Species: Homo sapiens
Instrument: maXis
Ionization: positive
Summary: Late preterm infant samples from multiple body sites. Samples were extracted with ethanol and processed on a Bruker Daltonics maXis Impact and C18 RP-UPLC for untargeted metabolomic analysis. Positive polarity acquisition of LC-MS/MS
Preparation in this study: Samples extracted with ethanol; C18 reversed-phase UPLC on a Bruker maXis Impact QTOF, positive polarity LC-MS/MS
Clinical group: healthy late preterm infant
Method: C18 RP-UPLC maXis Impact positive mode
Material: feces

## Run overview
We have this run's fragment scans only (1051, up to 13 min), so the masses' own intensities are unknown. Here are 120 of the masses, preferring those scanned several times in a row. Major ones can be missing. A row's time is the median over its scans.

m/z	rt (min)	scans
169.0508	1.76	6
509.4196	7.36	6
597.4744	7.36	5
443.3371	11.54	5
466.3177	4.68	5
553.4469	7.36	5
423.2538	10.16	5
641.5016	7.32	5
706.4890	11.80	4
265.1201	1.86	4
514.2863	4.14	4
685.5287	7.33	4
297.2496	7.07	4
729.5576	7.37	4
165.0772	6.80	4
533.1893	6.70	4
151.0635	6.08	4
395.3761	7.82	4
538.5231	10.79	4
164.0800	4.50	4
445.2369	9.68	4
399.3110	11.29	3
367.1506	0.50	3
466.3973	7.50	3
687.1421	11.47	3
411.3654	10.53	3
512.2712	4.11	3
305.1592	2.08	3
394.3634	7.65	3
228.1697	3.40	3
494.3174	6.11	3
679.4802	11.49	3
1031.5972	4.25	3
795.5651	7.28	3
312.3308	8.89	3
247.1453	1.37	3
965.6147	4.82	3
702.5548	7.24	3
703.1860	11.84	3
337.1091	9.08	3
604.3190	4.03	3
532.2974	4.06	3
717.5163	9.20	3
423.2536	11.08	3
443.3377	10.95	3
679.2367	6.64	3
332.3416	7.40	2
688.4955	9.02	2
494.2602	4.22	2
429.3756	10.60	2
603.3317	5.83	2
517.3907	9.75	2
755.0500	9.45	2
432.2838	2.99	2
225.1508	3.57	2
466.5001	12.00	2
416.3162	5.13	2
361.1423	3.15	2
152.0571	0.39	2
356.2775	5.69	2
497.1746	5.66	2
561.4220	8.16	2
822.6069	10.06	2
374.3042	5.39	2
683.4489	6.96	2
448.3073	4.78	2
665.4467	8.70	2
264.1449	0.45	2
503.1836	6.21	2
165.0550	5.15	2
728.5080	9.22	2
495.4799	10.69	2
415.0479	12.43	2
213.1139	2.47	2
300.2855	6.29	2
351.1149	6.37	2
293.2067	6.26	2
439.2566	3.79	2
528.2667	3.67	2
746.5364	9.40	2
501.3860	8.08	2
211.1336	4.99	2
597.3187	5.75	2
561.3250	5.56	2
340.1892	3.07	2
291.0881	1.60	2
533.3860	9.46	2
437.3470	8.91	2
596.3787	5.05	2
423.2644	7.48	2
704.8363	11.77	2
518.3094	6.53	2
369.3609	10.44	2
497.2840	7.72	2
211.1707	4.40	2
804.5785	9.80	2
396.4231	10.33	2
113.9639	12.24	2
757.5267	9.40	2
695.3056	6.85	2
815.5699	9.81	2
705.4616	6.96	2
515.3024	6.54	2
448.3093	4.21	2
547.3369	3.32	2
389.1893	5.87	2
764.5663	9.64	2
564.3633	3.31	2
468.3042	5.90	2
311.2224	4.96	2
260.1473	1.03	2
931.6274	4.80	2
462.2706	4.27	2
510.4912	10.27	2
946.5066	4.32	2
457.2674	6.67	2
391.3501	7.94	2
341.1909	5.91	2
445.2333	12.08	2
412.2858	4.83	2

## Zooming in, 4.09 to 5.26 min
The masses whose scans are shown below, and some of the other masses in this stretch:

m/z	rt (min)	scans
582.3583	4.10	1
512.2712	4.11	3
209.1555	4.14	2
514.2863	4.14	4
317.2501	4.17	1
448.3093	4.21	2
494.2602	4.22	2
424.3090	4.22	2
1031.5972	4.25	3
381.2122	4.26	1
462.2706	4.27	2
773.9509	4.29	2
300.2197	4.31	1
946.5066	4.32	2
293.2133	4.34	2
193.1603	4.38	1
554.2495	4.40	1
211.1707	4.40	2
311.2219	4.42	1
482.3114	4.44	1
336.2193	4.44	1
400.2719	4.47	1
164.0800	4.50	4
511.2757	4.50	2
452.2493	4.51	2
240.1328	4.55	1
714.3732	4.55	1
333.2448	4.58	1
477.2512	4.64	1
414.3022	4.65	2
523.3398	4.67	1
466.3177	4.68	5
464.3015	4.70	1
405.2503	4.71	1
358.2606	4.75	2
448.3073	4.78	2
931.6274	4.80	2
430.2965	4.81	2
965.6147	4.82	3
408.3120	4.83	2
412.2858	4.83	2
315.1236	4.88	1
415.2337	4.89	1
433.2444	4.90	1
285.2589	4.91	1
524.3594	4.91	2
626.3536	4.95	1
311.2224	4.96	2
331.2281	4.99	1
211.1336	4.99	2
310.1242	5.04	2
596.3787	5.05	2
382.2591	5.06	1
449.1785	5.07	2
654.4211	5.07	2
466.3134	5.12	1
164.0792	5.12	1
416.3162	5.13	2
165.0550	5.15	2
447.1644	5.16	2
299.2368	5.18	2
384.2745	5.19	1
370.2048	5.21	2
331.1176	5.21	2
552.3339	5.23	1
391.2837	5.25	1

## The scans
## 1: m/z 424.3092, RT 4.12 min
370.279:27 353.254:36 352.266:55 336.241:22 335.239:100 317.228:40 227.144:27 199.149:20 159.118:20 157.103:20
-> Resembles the [M+H]+ spectrum of 3alpha,6beta,7beta,12alpha-Tetrahydroxy-5beta-cholan-24-oic Acid (CC(CCC(=O)O)C1CCC2C3C(O)C(O)C4CC(O)CCC4(C)C3CC(O)C12C, m/z 425.2898); the precursor differs by +HN -O. That gives C24H41NO5 ([M+H]+). The scaffold is a hypothesis.
Assigned peaks: 157.103 = C12H13+; 159.118 = C12H15+; 199.149 = C15H19+; 227.144 = C16H19O+; 335.239 = C24H31O+; 352.266 = C24H34NO+; 370.279 = C24H36NO2+ (loss of 3 H2O)

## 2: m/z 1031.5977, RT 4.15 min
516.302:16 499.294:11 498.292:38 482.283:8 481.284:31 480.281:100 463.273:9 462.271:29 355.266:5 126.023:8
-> The ion is C52H91N2O14S2+. Confidence 1.00. Class: Steroids and steroid derivatives.
Assigned peaks: 126.023 = C2H8NO3S+

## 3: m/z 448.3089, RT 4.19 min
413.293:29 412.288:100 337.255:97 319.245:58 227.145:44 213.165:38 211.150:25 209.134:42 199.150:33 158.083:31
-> [M+H-H2O]+ of glycocholic acid (C26H43NO6); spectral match. CC(CCC(=O)NCC(=O)O)C1CCC2C3C(O)CC4CC(O)CCC4(C)C3CC(O)C12C Regioisomers cannot be ruled out by MS2.
Assigned peaks: 158.083 = C7H12NO3+; 199.150 = C15H19+; 209.134 = C16H17+; 211.150 = C16H19+; 213.165 = C16H21+; 227.145 = C16H19O+; 319.245 = C24H31+; 337.255 = C24H33O+; 412.288 = C26H38NO3+ (loss of 2 H2O)

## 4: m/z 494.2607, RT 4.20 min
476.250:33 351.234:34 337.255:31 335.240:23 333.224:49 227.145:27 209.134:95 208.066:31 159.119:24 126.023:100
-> The ion is C26H40NO6S+. Confidence 0.97. Class: Steroids and steroid derivatives.
Possible structures (probability): CC(CCC(=O)NCCS(=O)(=O)O)C1CCC2C3C(O)CC4=CC(=O)CCC4(C)C3CC(O)C12C as [M+H-H2O]+ (in silico): 12%; CC(CCC(=O)NCCS(=O)(=O)O)C1CCC2C3C=CC4=CC(=O)CCC4(C)C3CC(O)C12C as [M+H]+ (in silico): 9%; not listed: 79%
Assigned peaks: 126.023 = C2H8NO3S+; 159.119 = C12H15+; 208.066 = C7H14NO4S+; 209.134 = C16H17+; 227.145 = C16H19O+; 476.250 = C26H38NO5S+ (loss of H2O)

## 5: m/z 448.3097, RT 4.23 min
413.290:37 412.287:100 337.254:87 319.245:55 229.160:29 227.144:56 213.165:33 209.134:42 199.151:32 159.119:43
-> The ion is C26H42NO5+. Confidence 1.00. Class: Steroids and steroid derivatives.
Assigned peaks: 159.119 = C12H15+; 199.151 = C15H19+; 209.134 = C16H17+; 213.165 = C16H21+; 227.144 = C16H19O+; 229.160 = C16H21O+; 319.245 = C24H31+; 337.254 = C24H33O+; 412.287 = C26H38NO3+ (loss of 2 H2O)

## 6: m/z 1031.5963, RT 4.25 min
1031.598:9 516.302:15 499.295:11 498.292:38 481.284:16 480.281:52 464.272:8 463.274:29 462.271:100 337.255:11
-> The ion is C52H91N2O14S2+. Confidence 1.00. Class: Steroids and steroid derivatives.

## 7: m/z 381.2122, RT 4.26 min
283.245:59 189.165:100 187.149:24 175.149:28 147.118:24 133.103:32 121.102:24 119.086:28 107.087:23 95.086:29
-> Best ion formula, uncertain: C21H33O4S+. Confidence 0.74.
Assigned peaks: 95.086 = C7H11+; 107.087 = C8H11+; 119.086 = C9H11+; 121.102 = C9H13+; 133.103 = C10H13+; 147.118 = C11H15+; 175.149 = C13H19+; 187.149 = C14H19+; 189.165 = C14H21+; 283.245 = C21H31+ (loss of H2O4S)

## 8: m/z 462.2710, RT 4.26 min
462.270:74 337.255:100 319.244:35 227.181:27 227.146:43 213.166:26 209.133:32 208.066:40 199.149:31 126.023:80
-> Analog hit: Taurodeoxycholic acid | CC(CCC(=O)NCCS(=O)(=O)O)C1CCC2C3CCC4CC(O)CCC4(C)C3CC(O)C12C | [M+H-2H2O]+ | delta -2.0157 | -H2. Ion formula C26H40NO4S+. The formula is firmer than the structure.
Assigned peaks: 126.023 = C2H8NO3S+; 199.149 = C15H19+; 208.066 = C7H14NO4S+; 209.133 = C16H17+; 227.181 = C17H23+; 462.270 = precursor

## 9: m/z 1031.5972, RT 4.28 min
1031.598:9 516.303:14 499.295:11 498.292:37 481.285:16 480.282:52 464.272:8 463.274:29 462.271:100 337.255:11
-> The ion is C52H91N2O14S2+. Confidence 1.00. Class: Steroids and steroid derivatives.

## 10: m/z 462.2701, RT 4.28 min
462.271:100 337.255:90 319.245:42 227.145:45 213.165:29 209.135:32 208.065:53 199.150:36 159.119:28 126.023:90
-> Best ion formula, uncertain: C26H40NO4S+. Confidence 0.64.
Assigned peaks: 126.023 = C2H8NO3S+; 199.150 = C15H19+; 208.065 = C7H14NO4S+; 213.165 = C16H21+; 227.145 = C16H19O+; 462.271 = precursor

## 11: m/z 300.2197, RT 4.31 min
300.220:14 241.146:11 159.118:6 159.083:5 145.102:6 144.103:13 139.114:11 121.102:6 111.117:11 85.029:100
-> CAR 9:1, C16H29NO4, [M+H]+; acylcarnitine by its class-specific fragments.
Assigned peaks: 85.029 = C4H5O2+; 111.117 = C8H15+; 121.102 = C9H13+; 139.114 = C9H15O+; 144.103 = C7H14NO2+; 145.102 = C11H13+; 159.083 = C11H11O+; 159.118 = C12H15+; 241.146 = C13H21O4+ (loss of C3H9N); 300.220 = precursor

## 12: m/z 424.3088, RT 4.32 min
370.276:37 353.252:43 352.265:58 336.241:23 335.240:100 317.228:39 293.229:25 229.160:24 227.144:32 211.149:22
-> C24H42NO5+; most likely C24H41NO5 as [M+H]+. No structure assigned. Confidence 0.76. Class: Steroids and steroid derivatives.
Possible structures for C24H41NO5 [M+H]+ (probability): CC(CCC(N)=O)C1CCC2C3C(O)C(O)C4CC(O)CCC4(C)C3CC(O)C12C (in silico): 10%; CC(CCC(N)=O)C1CCC2C3C(O)CC4CC(O)CC(O)C4(C)C3CC(O)C12C (in silico): 3%; not listed: 87%
Assigned peaks: 211.149 = C16H19+; 227.144 = C16H19O+; 229.160 = C16H21O+; 293.229 = C22H29+; 335.240 = C24H31O+; 352.265 = C24H34NO+; 353.252 = C24H33O2+; 370.276 = C24H36NO2+ (loss of 3 H2O)

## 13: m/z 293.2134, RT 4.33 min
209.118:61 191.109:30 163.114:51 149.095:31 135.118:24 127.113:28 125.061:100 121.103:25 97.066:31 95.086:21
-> The ion is C18H29O3+. Confidence 0.99.
Assigned peaks: 95.086 = C7H11+; 97.066 = C6H9O+; 121.103 = C9H13+; 125.061 = C7H9O2+; 127.113 = C8H15O+; 135.118 = C10H15+; 149.095 = C10H13O+; 163.114 = C11H15O+; 191.109 = C12H15O2+; 209.118 = C12H17O3+ (loss of C6H12)

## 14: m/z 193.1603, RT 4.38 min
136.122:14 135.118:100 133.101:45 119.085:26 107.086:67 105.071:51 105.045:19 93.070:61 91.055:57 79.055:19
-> The ion is C13H21O+. Confidence 0.99.
Assigned peaks: 79.055 = C6H7+; 91.055 = C7H7+; 93.070 = C7H9+; 105.071 = C8H9+ (loss of C5H12O); 107.086 = C8H11+ (loss of C5H10O); 119.085 = C9H11+ (loss of C4H10O); 133.101 = C10H13+ (loss of C3H8O); 135.118 = C10H15+ (loss of C3H6O)

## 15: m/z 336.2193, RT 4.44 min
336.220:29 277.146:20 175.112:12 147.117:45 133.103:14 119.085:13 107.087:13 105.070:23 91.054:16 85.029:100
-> The ion is C19H30NO4+. Confidence 1.00. Class: Fatty Acyls.
Assigned peaks: 85.029 = C4H5O2+; 91.054 = C7H7+; 105.070 = C8H9+; 107.087 = C8H11+; 119.085 = C9H11+; 133.103 = C10H13+; 147.117 = C11H15+; 175.112 = C12H15O+; 277.146 = C16H21O4+ (loss of C3H9N); 336.220 = precursor

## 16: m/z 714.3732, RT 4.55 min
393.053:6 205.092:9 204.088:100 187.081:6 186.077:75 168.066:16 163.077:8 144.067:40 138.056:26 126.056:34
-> C35H56NO14+; most likely C35H55NO14 as [M+H]+. No structure assigned. Confidence 0.85.
Assigned peaks: 126.056 = C6H8NO2+; 138.056 = C7H8NO2+; 144.067 = C6H10NO3+; 163.077 = C10H11O2+; 168.066 = C8H10NO3+; 186.077 = C8H12NO4+; 204.088 = C8H14NO5+

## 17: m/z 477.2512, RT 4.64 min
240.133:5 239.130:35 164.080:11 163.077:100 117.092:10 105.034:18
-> The ion is C26H37O8+. Confidence 0.99. Class: Benzene and substituted derivatives.
Assigned peaks: 105.034 = C7H5O+; 117.092 = C6H13O2+; 163.077 = C10H11O2+; 239.130 = C13H19O4+

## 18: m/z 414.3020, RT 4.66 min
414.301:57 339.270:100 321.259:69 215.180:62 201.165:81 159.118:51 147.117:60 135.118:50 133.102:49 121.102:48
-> The ion is C26H40NO3+. Confidence 1.00. Class: Steroids and steroid derivatives. Possibly formed in the source.
Assigned peaks: 121.102 = C9H13+; 133.102 = C10H13+; 135.118 = C10H15+; 147.117 = C11H15+; 159.118 = C12H15+; 201.165 = C15H21+; 215.180 = C16H23+; 321.259 = C24H33+ (loss of C2H7NO3); 339.270 = C24H35O+ (loss of C2H5NO2); 414.301 = precursor

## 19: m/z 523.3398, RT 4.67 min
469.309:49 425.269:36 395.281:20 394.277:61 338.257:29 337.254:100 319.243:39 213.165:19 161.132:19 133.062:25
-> [M+H]+ of C28H46N2O7; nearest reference CC(CCC(=O)NCC(=O)NCC(=O)O)C1CCC2C3C(O)CC4CC(O)CCC4(C)C3CC(O)C12C, or a close isomer.
Assigned peaks: 133.062 = C4H9N2O3+; 213.165 = C16H21+; 319.243 = C19H31N2O2+; 394.277 = C26H36NO2+; 469.309 = C28H41N2O4+ (loss of 3 H2O)

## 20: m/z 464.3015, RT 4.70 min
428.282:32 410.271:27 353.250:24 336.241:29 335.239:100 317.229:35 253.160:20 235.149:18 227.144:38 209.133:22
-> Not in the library, but it fragments like glycocholic acid (CC(CCC(=O)NCC(=O)O)C1CCC2C3C(O)CC4CC(O)CCC4(C)C3CC(O)C12C) offset by -2.0157 = -H2. Likely C26H41NO6, observed as [M+H]+. Reads as two fewer hydrogens (one more ring or double bond). Treat the relationship as a lead only.
Assigned peaks: 209.133 = C16H17+; 227.144 = C16H19O+; 235.149 = C18H19+; 253.160 = C18H21O+; 317.229 = C24H29+; 335.239 = C24H31O+; 353.250 = C24H33O2+; 410.271 = C26H36NO3+ (loss of 3 H2O); 428.282 = C26H38NO4+ (loss of 2 H2O)

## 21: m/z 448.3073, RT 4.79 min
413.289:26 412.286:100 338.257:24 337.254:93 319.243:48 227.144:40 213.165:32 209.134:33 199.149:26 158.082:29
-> The ion is C26H42NO5+. Confidence 1.00. Class: Steroids and steroid derivatives.
Assigned peaks: 158.082 = C7H12NO3+; 199.149 = C15H19+; 209.134 = C16H17+; 213.165 = C16H21+; 227.144 = C16H19O+; 319.243 = C24H31+; 337.254 = C24H33O+; 412.286 = C26H38NO3+ (loss of 2 H2O)

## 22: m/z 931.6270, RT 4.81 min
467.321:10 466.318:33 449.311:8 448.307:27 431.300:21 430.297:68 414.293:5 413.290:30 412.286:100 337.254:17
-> The ion is C52H87N2O12+. Confidence 1.00. Class: Steroids and steroid derivatives.
Assigned peaks: 412.286 = C26H38NO3+; 430.297 = C26H40NO4+

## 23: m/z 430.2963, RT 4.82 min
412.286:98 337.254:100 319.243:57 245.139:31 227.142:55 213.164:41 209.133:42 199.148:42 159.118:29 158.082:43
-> The ion is C26H40NO4+. Confidence 1.00. Class: Steroids and steroid derivatives.
Assigned peaks: 158.082 = C7H12NO3+; 159.118 = C12H15+; 199.148 = C15H19+; 209.133 = C16H17+; 213.164 = C16H21+; 227.142 = C16H19O+; 319.243 = C24H31+; 337.254 = C24H33O+ (loss of C2H7NO3); 412.286 = C26H38NO3+ (loss of H2O)

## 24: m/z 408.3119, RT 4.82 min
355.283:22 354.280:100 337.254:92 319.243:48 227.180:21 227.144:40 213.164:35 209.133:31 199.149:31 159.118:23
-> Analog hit: glycocholic acid | CC(CCC(=O)NCC(=O)O)C1CCC2C3C(O)CC4CC(O)CCC4(C)C3CC(O)C12C | [M+H]+ | delta -58.0055 | -C2H2O2. That gives C24H41NO4 ([M+H]+). The scaffold is a hypothesis.
Assigned peaks: 159.118 = C12H15+; 199.149 = C15H19+; 209.133 = C16H17+; 213.164 = C16H21+; 319.243 = C24H31+; 337.254 = C24H33O+; 354.280 = C24H36NO+ (loss of 3 H2O)

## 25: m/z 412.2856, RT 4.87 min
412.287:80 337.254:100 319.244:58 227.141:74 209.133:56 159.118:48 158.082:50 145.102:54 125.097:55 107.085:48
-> The ion is C26H38NO3+. Confidence 0.99. Class: Steroids and steroid derivatives. Possibly formed in the source.
Assigned peaks: 107.085 = C8H11+; 125.097 = C8H13O+; 145.102 = C11H13+; 158.082 = C7H12NO3+; 159.118 = C12H15+; 209.133 = C16H17+; 319.244 = C24H31+ (loss of C2H7NO3); 337.254 = C24H33O+ (loss of C2H5NO2); 412.287 = precursor

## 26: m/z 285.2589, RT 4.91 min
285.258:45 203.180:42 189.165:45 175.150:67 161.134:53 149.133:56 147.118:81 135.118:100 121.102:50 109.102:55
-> Tentatively pregnanediol, CC(O)C1CCC2C3CCC4CC(O)CCC4(C)C3CCC12C (C21H36O2, [M+H-2H2O]+). Confidence 0.52.
Possible structures for C21H36O2 [M+H-2H2O]+ (probability): pregnanediol, CC(O)C1CCC2C3CCC4CC(O)CCC4(C)C3CCC12C: 52%; not listed: 48%
Assigned peaks: 109.102 = C8H13+; 121.102 = C9H13+; 135.118 = C10H15+; 147.118 = C11H15+; 149.133 = C11H17+; 161.134 = C12H17+; 175.150 = C13H19+; 189.165 = C14H21+ (loss of C7H12); 203.180 = C15H23+ (loss of C6H10); 285.258 = precursor

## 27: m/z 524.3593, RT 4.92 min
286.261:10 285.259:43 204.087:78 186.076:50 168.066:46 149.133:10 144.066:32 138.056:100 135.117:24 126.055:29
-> C29H50NO7+; most likely C29H49NO7 as [M+H]+. No structure assigned. Confidence 0.96.
Possible structures for C29H49NO7 [M+H]+ (probability): CC(=O)NC1C(OC(C)C2CCC3C4CCC5CC(O)CCC5(C)C4CCC23C)OC(CO)C(O)C1O (in silico): 8%; CC(=O)NC1C(OC2CCC3(C)C(CCC4C3CCC3(C)C(C(C)O)CCC43)C2)OC(CO)C(O)C1O (in silico): 8%; not listed: 84%
Assigned peaks: 126.055 = C6H8NO2+; 135.117 = C10H15+; 138.056 = C7H8NO2+; 144.066 = C6H10NO3+; 149.133 = C11H17+; 168.066 = C8H10NO3+; 186.076 = C8H12NO4+; 204.087 = C8H14NO5+; 285.259 = C21H33+

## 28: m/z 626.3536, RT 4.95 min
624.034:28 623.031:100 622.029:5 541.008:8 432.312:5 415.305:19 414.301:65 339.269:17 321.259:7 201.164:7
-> C32H52NO11+; most likely C32H51NO11 as [M+H]+. No structure assigned. Some main peaks are unassigned, so the spectrum may be mixed.

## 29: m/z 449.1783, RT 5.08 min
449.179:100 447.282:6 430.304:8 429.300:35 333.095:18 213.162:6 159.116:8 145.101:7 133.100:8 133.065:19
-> Best ion formula, uncertain: C21H30NaO9+. This scan alone may not settle the call. Confidence 0.71.
Assigned peaks: 333.095 = C15H18NaO7+; 449.179 = precursor

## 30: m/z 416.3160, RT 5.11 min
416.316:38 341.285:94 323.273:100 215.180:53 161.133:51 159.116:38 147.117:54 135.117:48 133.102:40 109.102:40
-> The ion is C26H42NO3+. Confidence 1.00. Class: Steroids and steroid derivatives.
Assigned peaks: 109.102 = C8H13+; 133.102 = C10H13+; 135.117 = C10H15+; 147.117 = C11H15+; 159.116 = C12H15+; 161.133 = C12H17+; 215.180 = C16H23+; 323.273 = C24H35+ (loss of C2H7NO3); 341.285 = C24H37O+ (loss of C2H5NO2); 416.316 = precursor

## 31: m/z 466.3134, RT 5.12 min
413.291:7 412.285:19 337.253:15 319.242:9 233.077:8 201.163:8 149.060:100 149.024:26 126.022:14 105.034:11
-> Tentatively glycocholic acid, CC(CCC(=O)NCC(=O)O)C1CCC2C3C(O)CC4CC(O)CCC4(C)C3CC(O)C12C or a related isomer (C26H43NO6, [M+H]+). The call may need more than this one scan. Confidence 0.51.
Possible structures for C26H43NO6 [M+H]+ (probability): glycocholic acid, CC(CCC(=O)NCC(=O)O)C1CCC2C3C(O)CC4CC(O)CCC4(C)C3CC(O)C12C: 40%; CC(CCC(=O)NCC(=O)O)C1CCC2C3(O)CCC4CC(O)CCC4(C)C3CC(O)C12C: 3%; not listed: 57%
Assigned peaks: 105.034 = C7H5O+; 149.024 = C8H5O3+; 149.060 = C9H9O2+; 201.163 = C15H21+; 319.242 = C24H31+; 337.253 = C24H33O+; 412.285 = C26H38NO3+ (loss of 3 H2O)

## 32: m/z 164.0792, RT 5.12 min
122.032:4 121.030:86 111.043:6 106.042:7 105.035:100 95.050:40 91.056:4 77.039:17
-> The ion is C10H11O2+. What was isolated is the M+1 isotope of that ion. Confidence 0.97.

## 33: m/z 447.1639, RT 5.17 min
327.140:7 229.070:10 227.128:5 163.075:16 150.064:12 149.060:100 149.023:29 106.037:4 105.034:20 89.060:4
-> Best ion formula, uncertain: C23H27O9+. Confidence 0.90. Class: Benzene and substituted derivatives.
Possible structures for C23H26O9 [M+H]+ (probability): O=C(OCCOCCOCCOCCOC(=O)c1ccccc1C(=O)O)c1ccccc1 (in silico): 13%; O=C(OCCOCCOC(=O)c1ccccc1C(=O)OCCOCCO)c1ccccc1 (in silico): 6%; not listed: 81%
Assigned peaks: 89.060 = C4H9O2+; 105.034 = C7H5O+; 149.023 = C8H5O3+; 149.060 = C9H9O2+; 163.075 = C10H11O2+; 227.128 = C12H19O4+; 229.070 = C10H13O6+

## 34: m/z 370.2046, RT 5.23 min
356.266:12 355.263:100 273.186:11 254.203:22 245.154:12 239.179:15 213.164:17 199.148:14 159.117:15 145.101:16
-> The ion is C19H32NO4S+. This scan alone may not settle the call. Some main peaks are unassigned, so the spectrum may be mixed.

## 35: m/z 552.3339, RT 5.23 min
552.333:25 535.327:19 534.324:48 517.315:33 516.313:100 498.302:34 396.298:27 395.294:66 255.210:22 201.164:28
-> Best ion formula, uncertain: C30H50NO6S+. This scan alone may not settle the call. Confidence 0.74.
Assigned peaks: 201.164 = C15H21+; 255.210 = C19H27+; 395.294 = C27H39O2+; 498.302 = C30H44NO3S+ (loss of 3 H2O); 516.313 = C30H46NO4S+ (loss of 2 H2O); 534.324 = C30H48NO5S+ (loss of H2O); 552.333 = precursor

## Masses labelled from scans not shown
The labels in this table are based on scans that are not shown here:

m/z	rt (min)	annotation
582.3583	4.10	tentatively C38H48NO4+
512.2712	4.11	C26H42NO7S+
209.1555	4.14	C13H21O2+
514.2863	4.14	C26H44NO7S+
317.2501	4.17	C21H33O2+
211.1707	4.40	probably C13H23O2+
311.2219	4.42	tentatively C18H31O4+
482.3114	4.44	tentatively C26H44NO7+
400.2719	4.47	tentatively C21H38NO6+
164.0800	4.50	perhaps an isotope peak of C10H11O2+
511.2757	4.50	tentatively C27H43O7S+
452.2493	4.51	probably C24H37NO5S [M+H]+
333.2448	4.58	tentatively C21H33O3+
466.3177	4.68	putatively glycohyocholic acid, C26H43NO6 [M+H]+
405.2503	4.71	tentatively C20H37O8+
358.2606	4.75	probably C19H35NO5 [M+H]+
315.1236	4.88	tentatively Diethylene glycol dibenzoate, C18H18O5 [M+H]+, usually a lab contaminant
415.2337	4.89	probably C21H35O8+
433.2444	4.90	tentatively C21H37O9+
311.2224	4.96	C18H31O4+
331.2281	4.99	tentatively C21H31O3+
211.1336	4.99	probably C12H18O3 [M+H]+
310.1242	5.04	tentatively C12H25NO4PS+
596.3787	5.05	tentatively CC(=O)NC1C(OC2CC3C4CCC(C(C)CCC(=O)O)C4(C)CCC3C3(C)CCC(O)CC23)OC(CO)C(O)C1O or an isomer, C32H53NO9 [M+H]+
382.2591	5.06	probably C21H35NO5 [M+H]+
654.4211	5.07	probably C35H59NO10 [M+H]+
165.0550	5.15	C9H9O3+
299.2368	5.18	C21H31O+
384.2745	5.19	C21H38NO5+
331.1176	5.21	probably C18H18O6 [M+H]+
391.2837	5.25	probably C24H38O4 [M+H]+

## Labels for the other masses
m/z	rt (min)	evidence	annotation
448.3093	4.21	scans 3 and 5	putatively glycocholic acid, C26H43NO6 [M+H-H2O]+
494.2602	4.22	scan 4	C26H40NO6S+
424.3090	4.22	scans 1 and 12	probably C24H41NO5 [M+H]+
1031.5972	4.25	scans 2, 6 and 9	C52H91N2O14S2+
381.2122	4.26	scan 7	tentatively C21H33O4S+
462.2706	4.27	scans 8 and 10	C26H40NO4S+
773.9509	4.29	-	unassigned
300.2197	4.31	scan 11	CAR 9:1, C16H29NO4 [M+H]+
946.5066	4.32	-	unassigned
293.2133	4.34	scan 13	C18H29O3+
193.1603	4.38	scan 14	C13H21O+
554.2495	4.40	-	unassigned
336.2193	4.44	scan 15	C19H30NO4+
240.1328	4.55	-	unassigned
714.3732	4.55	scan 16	probably C35H55NO14 [M+H]+
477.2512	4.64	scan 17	C26H37O8+
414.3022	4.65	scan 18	C26H40NO3+
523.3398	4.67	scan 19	tentatively CC(CCC(=O)NCC(=O)NCC(=O)O)C1CCC2C3C(O)CC4CC(O)CCC4(C)C3CC(O)C12C or an isomer, C28H46N2O7 [M+H]+
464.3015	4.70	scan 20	probably C26H41NO6 [M+H]+
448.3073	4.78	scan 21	C26H42NO5+
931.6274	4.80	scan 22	C52H87N2O12+
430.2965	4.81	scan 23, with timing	C26H40NO4+, though it may just be [M+Na]+ of the molecule that gives 408.3120 (C24H41NO4)
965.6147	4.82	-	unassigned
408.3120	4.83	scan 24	probably C24H41NO4 [M+H]+
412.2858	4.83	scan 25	C26H38NO3+
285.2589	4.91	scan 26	tentatively pregnanediol, C21H36O2 [M+H-2H2O]+
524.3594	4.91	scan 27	probably C29H49NO7 [M+H]+
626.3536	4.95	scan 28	probably C32H51NO11 [M+H]+ (the spectrum may be mixed)
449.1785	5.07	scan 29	tentatively C21H30NaO9+
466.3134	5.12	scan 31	tentatively glycocholic acid or an isomer, C26H43NO6 [M+H]+
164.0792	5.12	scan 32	perhaps an isotope peak of C10H11O2+
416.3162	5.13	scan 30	C26H42NO3+
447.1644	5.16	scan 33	tentatively C23H27O9+
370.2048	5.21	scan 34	probably C19H32NO4S+ (the spectrum may be mixed)
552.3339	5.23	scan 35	tentatively C30H50NO6S+